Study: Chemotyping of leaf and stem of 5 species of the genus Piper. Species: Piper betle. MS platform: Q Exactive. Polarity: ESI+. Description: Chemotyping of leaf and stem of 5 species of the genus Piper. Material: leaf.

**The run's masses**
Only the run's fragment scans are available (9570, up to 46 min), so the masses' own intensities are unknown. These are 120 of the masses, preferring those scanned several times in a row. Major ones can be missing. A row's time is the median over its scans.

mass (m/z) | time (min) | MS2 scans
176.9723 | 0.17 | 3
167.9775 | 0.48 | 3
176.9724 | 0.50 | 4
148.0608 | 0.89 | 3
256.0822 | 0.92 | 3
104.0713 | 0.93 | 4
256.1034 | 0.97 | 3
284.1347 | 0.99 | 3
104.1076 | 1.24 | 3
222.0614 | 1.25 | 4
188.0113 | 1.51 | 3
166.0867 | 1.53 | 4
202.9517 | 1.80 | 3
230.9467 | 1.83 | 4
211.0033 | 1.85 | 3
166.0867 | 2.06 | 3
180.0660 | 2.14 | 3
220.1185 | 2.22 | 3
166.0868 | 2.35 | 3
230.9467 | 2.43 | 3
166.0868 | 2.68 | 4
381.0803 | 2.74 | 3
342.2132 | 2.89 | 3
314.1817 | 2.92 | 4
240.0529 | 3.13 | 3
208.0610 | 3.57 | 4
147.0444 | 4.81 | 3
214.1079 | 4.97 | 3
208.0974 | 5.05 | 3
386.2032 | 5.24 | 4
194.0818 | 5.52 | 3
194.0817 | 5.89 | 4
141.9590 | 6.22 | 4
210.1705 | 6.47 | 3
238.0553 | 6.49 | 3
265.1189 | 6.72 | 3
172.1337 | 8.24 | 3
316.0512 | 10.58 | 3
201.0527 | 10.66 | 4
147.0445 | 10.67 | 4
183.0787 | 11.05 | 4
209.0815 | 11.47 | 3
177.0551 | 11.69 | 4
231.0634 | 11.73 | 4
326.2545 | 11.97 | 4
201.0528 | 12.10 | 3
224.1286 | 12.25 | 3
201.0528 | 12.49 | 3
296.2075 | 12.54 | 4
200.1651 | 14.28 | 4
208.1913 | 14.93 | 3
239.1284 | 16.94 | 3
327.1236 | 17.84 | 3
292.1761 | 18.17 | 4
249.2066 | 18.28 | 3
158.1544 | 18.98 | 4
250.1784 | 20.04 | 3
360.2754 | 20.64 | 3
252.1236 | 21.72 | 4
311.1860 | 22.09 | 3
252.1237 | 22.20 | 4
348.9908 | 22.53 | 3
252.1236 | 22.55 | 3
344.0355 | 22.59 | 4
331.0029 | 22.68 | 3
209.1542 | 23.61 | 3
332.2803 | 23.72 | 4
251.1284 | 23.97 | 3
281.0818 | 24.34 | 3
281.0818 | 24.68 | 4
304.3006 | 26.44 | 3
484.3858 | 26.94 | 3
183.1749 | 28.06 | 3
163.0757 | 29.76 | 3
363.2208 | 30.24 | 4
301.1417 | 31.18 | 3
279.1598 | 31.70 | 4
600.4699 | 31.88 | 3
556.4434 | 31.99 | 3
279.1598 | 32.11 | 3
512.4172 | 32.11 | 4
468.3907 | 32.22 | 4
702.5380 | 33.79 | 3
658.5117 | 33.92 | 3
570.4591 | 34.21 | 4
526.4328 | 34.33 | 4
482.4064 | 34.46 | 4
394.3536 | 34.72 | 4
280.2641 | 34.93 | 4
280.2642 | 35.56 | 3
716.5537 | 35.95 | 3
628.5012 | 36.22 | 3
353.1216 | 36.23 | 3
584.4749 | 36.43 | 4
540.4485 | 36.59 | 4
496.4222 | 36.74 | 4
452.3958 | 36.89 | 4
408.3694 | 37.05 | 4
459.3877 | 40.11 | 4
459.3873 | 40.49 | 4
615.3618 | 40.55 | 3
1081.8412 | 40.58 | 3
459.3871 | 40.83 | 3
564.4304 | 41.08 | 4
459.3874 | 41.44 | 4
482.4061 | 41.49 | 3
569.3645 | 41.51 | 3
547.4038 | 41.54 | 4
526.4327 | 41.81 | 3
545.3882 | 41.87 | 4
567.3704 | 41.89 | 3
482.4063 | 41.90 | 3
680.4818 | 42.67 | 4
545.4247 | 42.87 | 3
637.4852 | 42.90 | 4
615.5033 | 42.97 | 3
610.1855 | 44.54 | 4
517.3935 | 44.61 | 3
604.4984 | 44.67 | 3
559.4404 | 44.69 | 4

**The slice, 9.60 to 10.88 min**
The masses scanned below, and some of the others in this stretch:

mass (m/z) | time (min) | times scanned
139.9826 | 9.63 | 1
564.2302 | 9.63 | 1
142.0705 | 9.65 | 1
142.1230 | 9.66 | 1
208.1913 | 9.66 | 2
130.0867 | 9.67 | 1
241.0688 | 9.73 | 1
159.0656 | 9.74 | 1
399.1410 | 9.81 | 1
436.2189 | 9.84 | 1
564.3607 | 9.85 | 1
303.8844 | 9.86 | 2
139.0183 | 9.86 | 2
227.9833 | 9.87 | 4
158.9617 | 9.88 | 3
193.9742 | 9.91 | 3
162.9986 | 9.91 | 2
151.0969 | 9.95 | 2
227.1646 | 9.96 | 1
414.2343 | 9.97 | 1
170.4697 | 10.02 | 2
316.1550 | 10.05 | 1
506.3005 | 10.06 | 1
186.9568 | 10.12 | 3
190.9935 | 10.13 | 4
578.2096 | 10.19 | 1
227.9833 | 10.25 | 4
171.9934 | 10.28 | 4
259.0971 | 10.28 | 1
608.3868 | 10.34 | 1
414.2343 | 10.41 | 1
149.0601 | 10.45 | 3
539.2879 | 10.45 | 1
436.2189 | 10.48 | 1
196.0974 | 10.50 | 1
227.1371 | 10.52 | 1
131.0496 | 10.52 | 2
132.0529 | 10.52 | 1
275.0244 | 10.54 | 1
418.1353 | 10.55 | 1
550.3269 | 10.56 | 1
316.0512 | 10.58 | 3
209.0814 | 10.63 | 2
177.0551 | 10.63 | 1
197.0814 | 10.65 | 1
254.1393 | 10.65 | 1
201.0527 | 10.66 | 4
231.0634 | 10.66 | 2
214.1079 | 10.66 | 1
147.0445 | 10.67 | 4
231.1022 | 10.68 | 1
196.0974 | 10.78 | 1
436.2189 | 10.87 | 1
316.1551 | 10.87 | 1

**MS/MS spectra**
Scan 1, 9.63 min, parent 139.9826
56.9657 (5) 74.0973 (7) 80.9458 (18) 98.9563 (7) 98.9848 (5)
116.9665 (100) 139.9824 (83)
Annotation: Likely inorganic or metal-containing ion. A better scan would help confirm this.

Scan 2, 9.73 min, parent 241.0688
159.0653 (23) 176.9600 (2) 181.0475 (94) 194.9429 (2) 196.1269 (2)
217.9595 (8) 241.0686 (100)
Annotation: Likely triacetin, CC(=O)OCC(COC(C)=O)OC(C)=O (C9H14O6, [M+Na]+). Class: Glycerolipids.
Structure candidates for C9H14O6 [M+Na]+, most likely first: triacetin, CC(=O)OCC(COC(C)=O)OC(C)=O, p=0.90; something else, p=0.10
Annotated peaks: 159.0653: C7H11O4+; 181.0475: C7H10NaO4+; 241.0686: C9H14NaO6+ precursor

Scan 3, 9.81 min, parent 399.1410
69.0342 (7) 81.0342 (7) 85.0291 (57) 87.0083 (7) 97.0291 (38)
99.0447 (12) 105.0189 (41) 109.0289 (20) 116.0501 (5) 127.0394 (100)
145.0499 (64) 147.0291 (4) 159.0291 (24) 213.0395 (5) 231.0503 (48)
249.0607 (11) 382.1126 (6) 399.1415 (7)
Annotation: [M+NH4]+ of C17H19NO9; a weak lead is N#CC(OC1OC(COC(=O)CC(=O)O)C(O)C(O)C1O)c1ccccc1 or something close to it.
Annotated peaks: 69.0342: C4H5O+; 81.0342: C5H5O+; 85.0291: C4H5O2+; 87.0083: C3H3O3+; 97.0291: C5H5O2+; 99.0447: C5H7O2+; 105.0189: C3H5O4+; 109.0289: C6H5O2+; 116.0501: C8H6N+; 127.0394: C6H7O3+; 145.0499: C6H9O4+; 147.0291: C5H7O5+; 159.0291: C6H7O5+; 213.0395: C9H9O6+; 231.0503: C9H11O7+; 249.0607: C9H13O8+; 399.1415: C17H23N2O9+ precursor

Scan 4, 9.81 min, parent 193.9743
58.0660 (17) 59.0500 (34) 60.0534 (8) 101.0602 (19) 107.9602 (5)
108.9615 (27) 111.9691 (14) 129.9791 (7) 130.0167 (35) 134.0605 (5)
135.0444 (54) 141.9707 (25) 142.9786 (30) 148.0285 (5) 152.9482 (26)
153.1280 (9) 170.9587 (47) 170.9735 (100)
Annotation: No formula scored well. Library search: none.

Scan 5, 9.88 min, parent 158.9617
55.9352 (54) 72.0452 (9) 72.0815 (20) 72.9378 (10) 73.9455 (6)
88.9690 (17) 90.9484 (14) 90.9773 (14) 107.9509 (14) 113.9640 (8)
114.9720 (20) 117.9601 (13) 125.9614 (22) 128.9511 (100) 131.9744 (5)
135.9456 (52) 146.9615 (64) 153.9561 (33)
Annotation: Likely salt cluster ion.

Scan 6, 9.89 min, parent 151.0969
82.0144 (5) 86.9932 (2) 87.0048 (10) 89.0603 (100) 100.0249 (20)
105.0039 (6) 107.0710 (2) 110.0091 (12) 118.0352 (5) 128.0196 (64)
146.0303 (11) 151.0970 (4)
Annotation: Likely Triethylene glycol, OCCOCCOCCO (C6H14O4, [M+H]+). Some main peaks are unassigned, so the spectrum may be mixed.

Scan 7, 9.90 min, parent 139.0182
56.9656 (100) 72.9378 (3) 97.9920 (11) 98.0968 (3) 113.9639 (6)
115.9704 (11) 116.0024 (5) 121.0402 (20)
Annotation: Likely calcium adduct ion: CaC4H7N2O+.

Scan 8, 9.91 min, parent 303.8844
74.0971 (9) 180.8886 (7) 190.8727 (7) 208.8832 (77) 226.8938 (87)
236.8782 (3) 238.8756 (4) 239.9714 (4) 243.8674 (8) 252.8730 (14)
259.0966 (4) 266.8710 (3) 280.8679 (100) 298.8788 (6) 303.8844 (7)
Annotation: Likely inorganic or metal-containing ion.

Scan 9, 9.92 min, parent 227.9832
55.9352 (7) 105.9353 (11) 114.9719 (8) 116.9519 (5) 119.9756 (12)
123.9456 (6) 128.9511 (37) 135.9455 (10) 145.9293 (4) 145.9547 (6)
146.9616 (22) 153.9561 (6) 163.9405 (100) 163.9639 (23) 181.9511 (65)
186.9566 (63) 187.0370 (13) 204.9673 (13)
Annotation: Likely inorganic or metal-containing ion.

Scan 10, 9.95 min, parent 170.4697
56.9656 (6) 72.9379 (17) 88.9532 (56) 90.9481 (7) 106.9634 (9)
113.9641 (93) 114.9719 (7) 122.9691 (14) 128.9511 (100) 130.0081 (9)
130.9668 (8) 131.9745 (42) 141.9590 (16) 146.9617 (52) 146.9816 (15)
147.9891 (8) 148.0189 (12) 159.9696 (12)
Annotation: Likely inorganic or metal-containing ion.

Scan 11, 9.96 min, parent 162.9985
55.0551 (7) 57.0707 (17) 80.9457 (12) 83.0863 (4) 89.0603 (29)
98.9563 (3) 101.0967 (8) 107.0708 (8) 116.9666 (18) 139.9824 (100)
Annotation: Likely inorganic or metal-containing ion.

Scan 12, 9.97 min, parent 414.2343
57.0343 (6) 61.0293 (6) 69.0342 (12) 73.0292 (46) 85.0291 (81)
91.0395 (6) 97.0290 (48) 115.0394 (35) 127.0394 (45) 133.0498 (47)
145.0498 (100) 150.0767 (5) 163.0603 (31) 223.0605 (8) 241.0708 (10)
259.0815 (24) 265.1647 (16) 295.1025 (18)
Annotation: [M+NH4]+ of C17H32O10; a weak lead is hexyl 6-O-pentopyranosylhexopyranoside, CCCCCCOC1OC(COC2OCC(O)C(O)C2O)C(O)C(O)C1O or something close to it. Class: Fatty Acyls.
Structure candidates for C17H32O10 [M+NH4]+, most likely first: hexyl 6-O-pentopyranosylhexopyranoside, CCCCCCOC1OC(COC2OCC(O)C(O)C2O)C(O)C(O)C1O, p=0.33; 1-Hexanol arabinosylglucoside, CCCCCCOC1OC(COC2OC(CO)C(O)C2O)C(O)C(O)C1O, p=0.09; something else, p=0.58
Annotated peaks: 57.0343: C3H5O+; 61.0293: C2H5O2+; 69.0342: C4H5O+; 73.0292: C3H5O2+; 85.0291: C4H5O2+; 91.0395: C3H7O3+; 97.0290: C5H5O2+; 115.0394: C5H7O3+; 127.0394: C6H7O3+; 133.0498: C5H9O4+; 145.0498: C6H9O4+; 150.0767: C5H12NO4+; 163.0603: C6H11O5+; 223.0605: C11H11O5+; 265.1647: C12H25O6+

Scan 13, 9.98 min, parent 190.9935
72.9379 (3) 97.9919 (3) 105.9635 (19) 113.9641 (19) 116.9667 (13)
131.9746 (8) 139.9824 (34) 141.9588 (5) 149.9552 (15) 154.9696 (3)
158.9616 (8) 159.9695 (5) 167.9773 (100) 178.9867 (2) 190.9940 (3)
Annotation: Likely inorganic or metal-containing ion.

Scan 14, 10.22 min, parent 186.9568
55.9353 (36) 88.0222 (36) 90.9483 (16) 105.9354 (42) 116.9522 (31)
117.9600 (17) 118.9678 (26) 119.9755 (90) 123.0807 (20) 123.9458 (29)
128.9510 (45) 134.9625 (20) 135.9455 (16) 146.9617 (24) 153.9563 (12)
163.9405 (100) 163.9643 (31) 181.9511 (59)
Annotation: Likely inorganic or metal-containing ion.

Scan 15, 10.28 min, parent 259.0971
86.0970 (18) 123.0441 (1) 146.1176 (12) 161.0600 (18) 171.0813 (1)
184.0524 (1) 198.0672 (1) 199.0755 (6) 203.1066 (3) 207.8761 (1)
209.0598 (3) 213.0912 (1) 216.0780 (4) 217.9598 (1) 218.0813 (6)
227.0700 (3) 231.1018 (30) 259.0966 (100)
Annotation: Neutral losses: CO to 231.1018, C2H4O2 to 199.0755. Small ions: 86.0970 C5H12N+. No formula scored well. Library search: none.

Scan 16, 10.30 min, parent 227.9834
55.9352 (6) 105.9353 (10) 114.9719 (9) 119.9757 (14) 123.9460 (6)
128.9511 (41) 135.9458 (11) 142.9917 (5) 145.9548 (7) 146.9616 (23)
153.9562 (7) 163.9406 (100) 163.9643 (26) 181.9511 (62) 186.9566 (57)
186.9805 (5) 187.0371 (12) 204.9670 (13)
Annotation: Likely inorganic or metal-containing ion.

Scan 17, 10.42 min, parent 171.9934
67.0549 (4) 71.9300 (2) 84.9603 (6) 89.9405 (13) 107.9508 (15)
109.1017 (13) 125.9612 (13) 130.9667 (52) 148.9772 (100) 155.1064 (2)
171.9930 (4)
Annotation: Likely inorganic or metal-containing ion.

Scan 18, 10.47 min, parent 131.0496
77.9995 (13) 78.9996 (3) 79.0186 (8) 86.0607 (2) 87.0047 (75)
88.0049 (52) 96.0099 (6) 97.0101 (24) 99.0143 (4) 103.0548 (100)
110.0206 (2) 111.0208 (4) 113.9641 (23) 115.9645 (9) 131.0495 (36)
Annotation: Ion formula C9H7O+; adduct and structure open. A better scan would help confirm this. Some main peaks are unassigned, so the spectrum may be mixed.

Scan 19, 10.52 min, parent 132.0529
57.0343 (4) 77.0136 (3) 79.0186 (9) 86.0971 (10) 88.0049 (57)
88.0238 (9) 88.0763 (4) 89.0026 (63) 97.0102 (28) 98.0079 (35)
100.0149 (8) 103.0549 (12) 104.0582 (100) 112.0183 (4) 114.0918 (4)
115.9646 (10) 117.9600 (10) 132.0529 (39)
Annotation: Best ion formula, uncertain: C9H7O+. What was isolated is the M+1 isotope of that ion.

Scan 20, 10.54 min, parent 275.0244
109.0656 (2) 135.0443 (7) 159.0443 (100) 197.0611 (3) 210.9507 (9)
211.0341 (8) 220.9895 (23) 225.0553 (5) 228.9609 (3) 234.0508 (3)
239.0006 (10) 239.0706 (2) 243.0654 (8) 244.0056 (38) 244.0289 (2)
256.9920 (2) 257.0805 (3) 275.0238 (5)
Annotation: Tentative formulas, best first: C11H7N4O3S+ 0.34. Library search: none.

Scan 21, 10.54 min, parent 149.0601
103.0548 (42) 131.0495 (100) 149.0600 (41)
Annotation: Ion formula C9H9O2+; adduct and structure open.
Annotated peaks: 103.0548: C8H7+; 131.0495: C9H7O+; 149.0600: C9H9O2+ precursor

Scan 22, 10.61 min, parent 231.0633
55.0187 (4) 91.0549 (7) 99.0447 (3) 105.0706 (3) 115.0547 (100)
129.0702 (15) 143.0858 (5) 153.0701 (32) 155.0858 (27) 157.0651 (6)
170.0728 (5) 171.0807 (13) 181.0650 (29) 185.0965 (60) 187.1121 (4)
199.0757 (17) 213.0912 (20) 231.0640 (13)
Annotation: Ion formula C11H12NaO4+; adduct and structure open. Another ion of the same compound would help confirm this. Some main peaks are unassigned, so the spectrum may be mixed.

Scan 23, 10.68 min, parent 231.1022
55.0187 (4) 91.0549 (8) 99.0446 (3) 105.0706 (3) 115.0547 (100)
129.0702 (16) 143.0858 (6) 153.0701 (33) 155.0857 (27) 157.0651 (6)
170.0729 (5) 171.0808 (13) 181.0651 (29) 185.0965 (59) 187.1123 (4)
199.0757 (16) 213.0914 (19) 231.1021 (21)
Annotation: Putatively Kawain (C14H14O3, [M+H]+): COC1=CC(=O)OC(C=Cc2ccccc2)C1. Belongs to Phenylpropanoids and polyketides > Kavalactones.
Annotated peaks: 55.0187: C3H3O+; 91.0549: C7H7+ benzyl/tropylium; 99.0446: C5H7O2+; 115.0547: C9H7+; 129.0702: C10H9+; 143.0858: C11H11+; 153.0701: C12H9+; 155.0857: C12H11+; 157.0651: C11H9O+; 171.0808: C12H11O+; 181.0651: C13H9O+; 185.0965: C13H13O+; 187.1123: C13H15O+; 199.0757: C13H11O2+; 213.0914: C14H13O2+; 231.1021: C14H15O3+ precursor

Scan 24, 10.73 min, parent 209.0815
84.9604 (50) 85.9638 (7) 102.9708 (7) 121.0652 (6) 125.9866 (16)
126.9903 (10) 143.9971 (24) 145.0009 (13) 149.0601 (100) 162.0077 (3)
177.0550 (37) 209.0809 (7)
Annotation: Ion formula C11H13O4+; adduct and structure open.
Annotated peaks: 121.0652: C8H9O+; 149.0601: C9H9O2+; 177.0550: C10H9O3+; 209.0809: C11H13O4+ precursor

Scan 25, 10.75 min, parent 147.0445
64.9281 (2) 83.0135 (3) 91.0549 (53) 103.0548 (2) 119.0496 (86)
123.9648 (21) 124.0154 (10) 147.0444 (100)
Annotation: Ion formula C9H7O2+; adduct and structure open.
Annotated peaks: 91.0549: C7H7+; 119.0496: C8H7O+; 147.0444: C9H7O2+ precursor

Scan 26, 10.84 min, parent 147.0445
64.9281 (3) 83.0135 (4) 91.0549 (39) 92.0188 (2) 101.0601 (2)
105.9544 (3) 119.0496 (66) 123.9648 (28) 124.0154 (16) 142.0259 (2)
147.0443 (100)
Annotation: Ion formula C9H7O2+; adduct and structure open.
Annotated peaks: 83.0135: C4H3O2+; 91.0549: C7H7+; 119.0496: C8H7O+; 147.0443: C9H7O2+ precursor

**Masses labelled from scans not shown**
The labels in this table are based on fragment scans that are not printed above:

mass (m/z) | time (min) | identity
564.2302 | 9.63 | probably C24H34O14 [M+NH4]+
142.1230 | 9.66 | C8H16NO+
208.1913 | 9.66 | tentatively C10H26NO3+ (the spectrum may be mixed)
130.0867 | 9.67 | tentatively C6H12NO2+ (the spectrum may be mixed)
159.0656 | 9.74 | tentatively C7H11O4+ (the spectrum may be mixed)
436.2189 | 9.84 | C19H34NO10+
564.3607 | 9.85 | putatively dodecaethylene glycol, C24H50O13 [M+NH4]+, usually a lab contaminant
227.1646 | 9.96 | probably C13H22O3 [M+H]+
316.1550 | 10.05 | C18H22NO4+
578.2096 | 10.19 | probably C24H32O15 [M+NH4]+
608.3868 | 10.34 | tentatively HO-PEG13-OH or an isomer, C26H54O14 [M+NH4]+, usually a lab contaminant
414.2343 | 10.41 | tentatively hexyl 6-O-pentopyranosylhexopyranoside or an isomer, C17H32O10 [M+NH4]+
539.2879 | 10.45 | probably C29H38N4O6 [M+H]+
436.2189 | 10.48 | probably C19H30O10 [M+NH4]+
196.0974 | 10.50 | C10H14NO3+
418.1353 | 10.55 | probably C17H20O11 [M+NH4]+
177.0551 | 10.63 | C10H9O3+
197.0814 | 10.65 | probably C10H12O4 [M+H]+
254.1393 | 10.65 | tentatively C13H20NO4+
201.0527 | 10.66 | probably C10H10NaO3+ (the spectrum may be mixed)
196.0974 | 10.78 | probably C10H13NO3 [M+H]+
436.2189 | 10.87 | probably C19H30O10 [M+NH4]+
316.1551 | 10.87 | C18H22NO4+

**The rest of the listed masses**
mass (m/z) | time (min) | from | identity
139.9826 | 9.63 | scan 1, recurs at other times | probably an inorganic or metal-containing ion (perhaps background, or a peak's tail)
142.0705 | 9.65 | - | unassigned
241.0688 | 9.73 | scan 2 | likely triacetin, C9H14O6 [M+Na]+
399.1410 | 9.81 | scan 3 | tentatively N#CC(OC1OC(COC(=O)CC(=O)O)C(O)C(O)C1O)c1ccccc1 or an isomer, C17H19NO9 [M+NH4]+
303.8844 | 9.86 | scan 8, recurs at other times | probably an inorganic or metal-containing ion (perhaps background, or a peak's tail)
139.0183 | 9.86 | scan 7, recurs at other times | probably a calcium adduct ion (perhaps background, or a peak's tail)
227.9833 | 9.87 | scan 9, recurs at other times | probably an inorganic or metal-containing ion (perhaps background, or a peak's tail)
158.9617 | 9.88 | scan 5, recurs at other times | probably a salt cluster ion (perhaps background, or a peak's tail)
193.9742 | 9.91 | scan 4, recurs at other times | unassigned (perhaps background, or a peak's tail)
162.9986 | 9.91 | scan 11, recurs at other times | probably an inorganic or metal-containing ion (perhaps background, or a peak's tail)
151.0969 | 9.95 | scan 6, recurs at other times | likely Triethylene glycol, C6H14O4 [M+H]+ (the spectrum may be mixed), usually a lab contaminant (perhaps background, or a peak's tail)
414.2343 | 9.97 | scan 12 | tentatively hexyl 6-O-pentopyranosylhexopyranoside or an isomer, C17H32O10 [M+NH4]+
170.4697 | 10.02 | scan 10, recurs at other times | probably an inorganic or metal-containing ion (perhaps background, or a peak's tail)
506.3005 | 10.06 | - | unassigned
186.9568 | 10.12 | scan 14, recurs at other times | probably an inorganic or metal-containing ion (perhaps background, or a peak's tail)
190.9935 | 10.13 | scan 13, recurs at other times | probably an inorganic or metal-containing ion (perhaps background, or a peak's tail)
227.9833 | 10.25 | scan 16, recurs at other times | probably an inorganic or metal-containing ion (perhaps background, or a peak's tail)
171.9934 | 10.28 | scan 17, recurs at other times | probably an inorganic or metal-containing ion (perhaps background, or a peak's tail)
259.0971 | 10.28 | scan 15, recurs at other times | unassigned (perhaps background, or a peak's tail)
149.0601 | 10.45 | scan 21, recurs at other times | C9H9O2+ (perhaps background, or a peak's tail)
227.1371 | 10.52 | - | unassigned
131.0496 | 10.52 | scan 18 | probably C9H7O+ (the spectrum may be mixed)
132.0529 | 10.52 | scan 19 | perhaps an isotope peak of C9H7O+
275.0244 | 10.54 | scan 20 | unassigned
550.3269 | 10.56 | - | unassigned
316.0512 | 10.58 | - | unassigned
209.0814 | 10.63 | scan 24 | C11H13O4+
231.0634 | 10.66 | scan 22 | probably C11H12NaO4+ (the spectrum may be mixed)
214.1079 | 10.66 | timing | probably [M+NH4]+ of the molecule that gives 197.0814 (C10H12O4)
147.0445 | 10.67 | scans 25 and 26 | C9H7O2+
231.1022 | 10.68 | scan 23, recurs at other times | putatively Kawain, C14H14O3 [M+H]+ (perhaps background, or a peak's tail)

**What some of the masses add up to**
- At 10.65 min, 2 masses probably come from one molecule, C10H12O4: 197.0814 [M+H]+ and 214.1079 [M+NH4]+.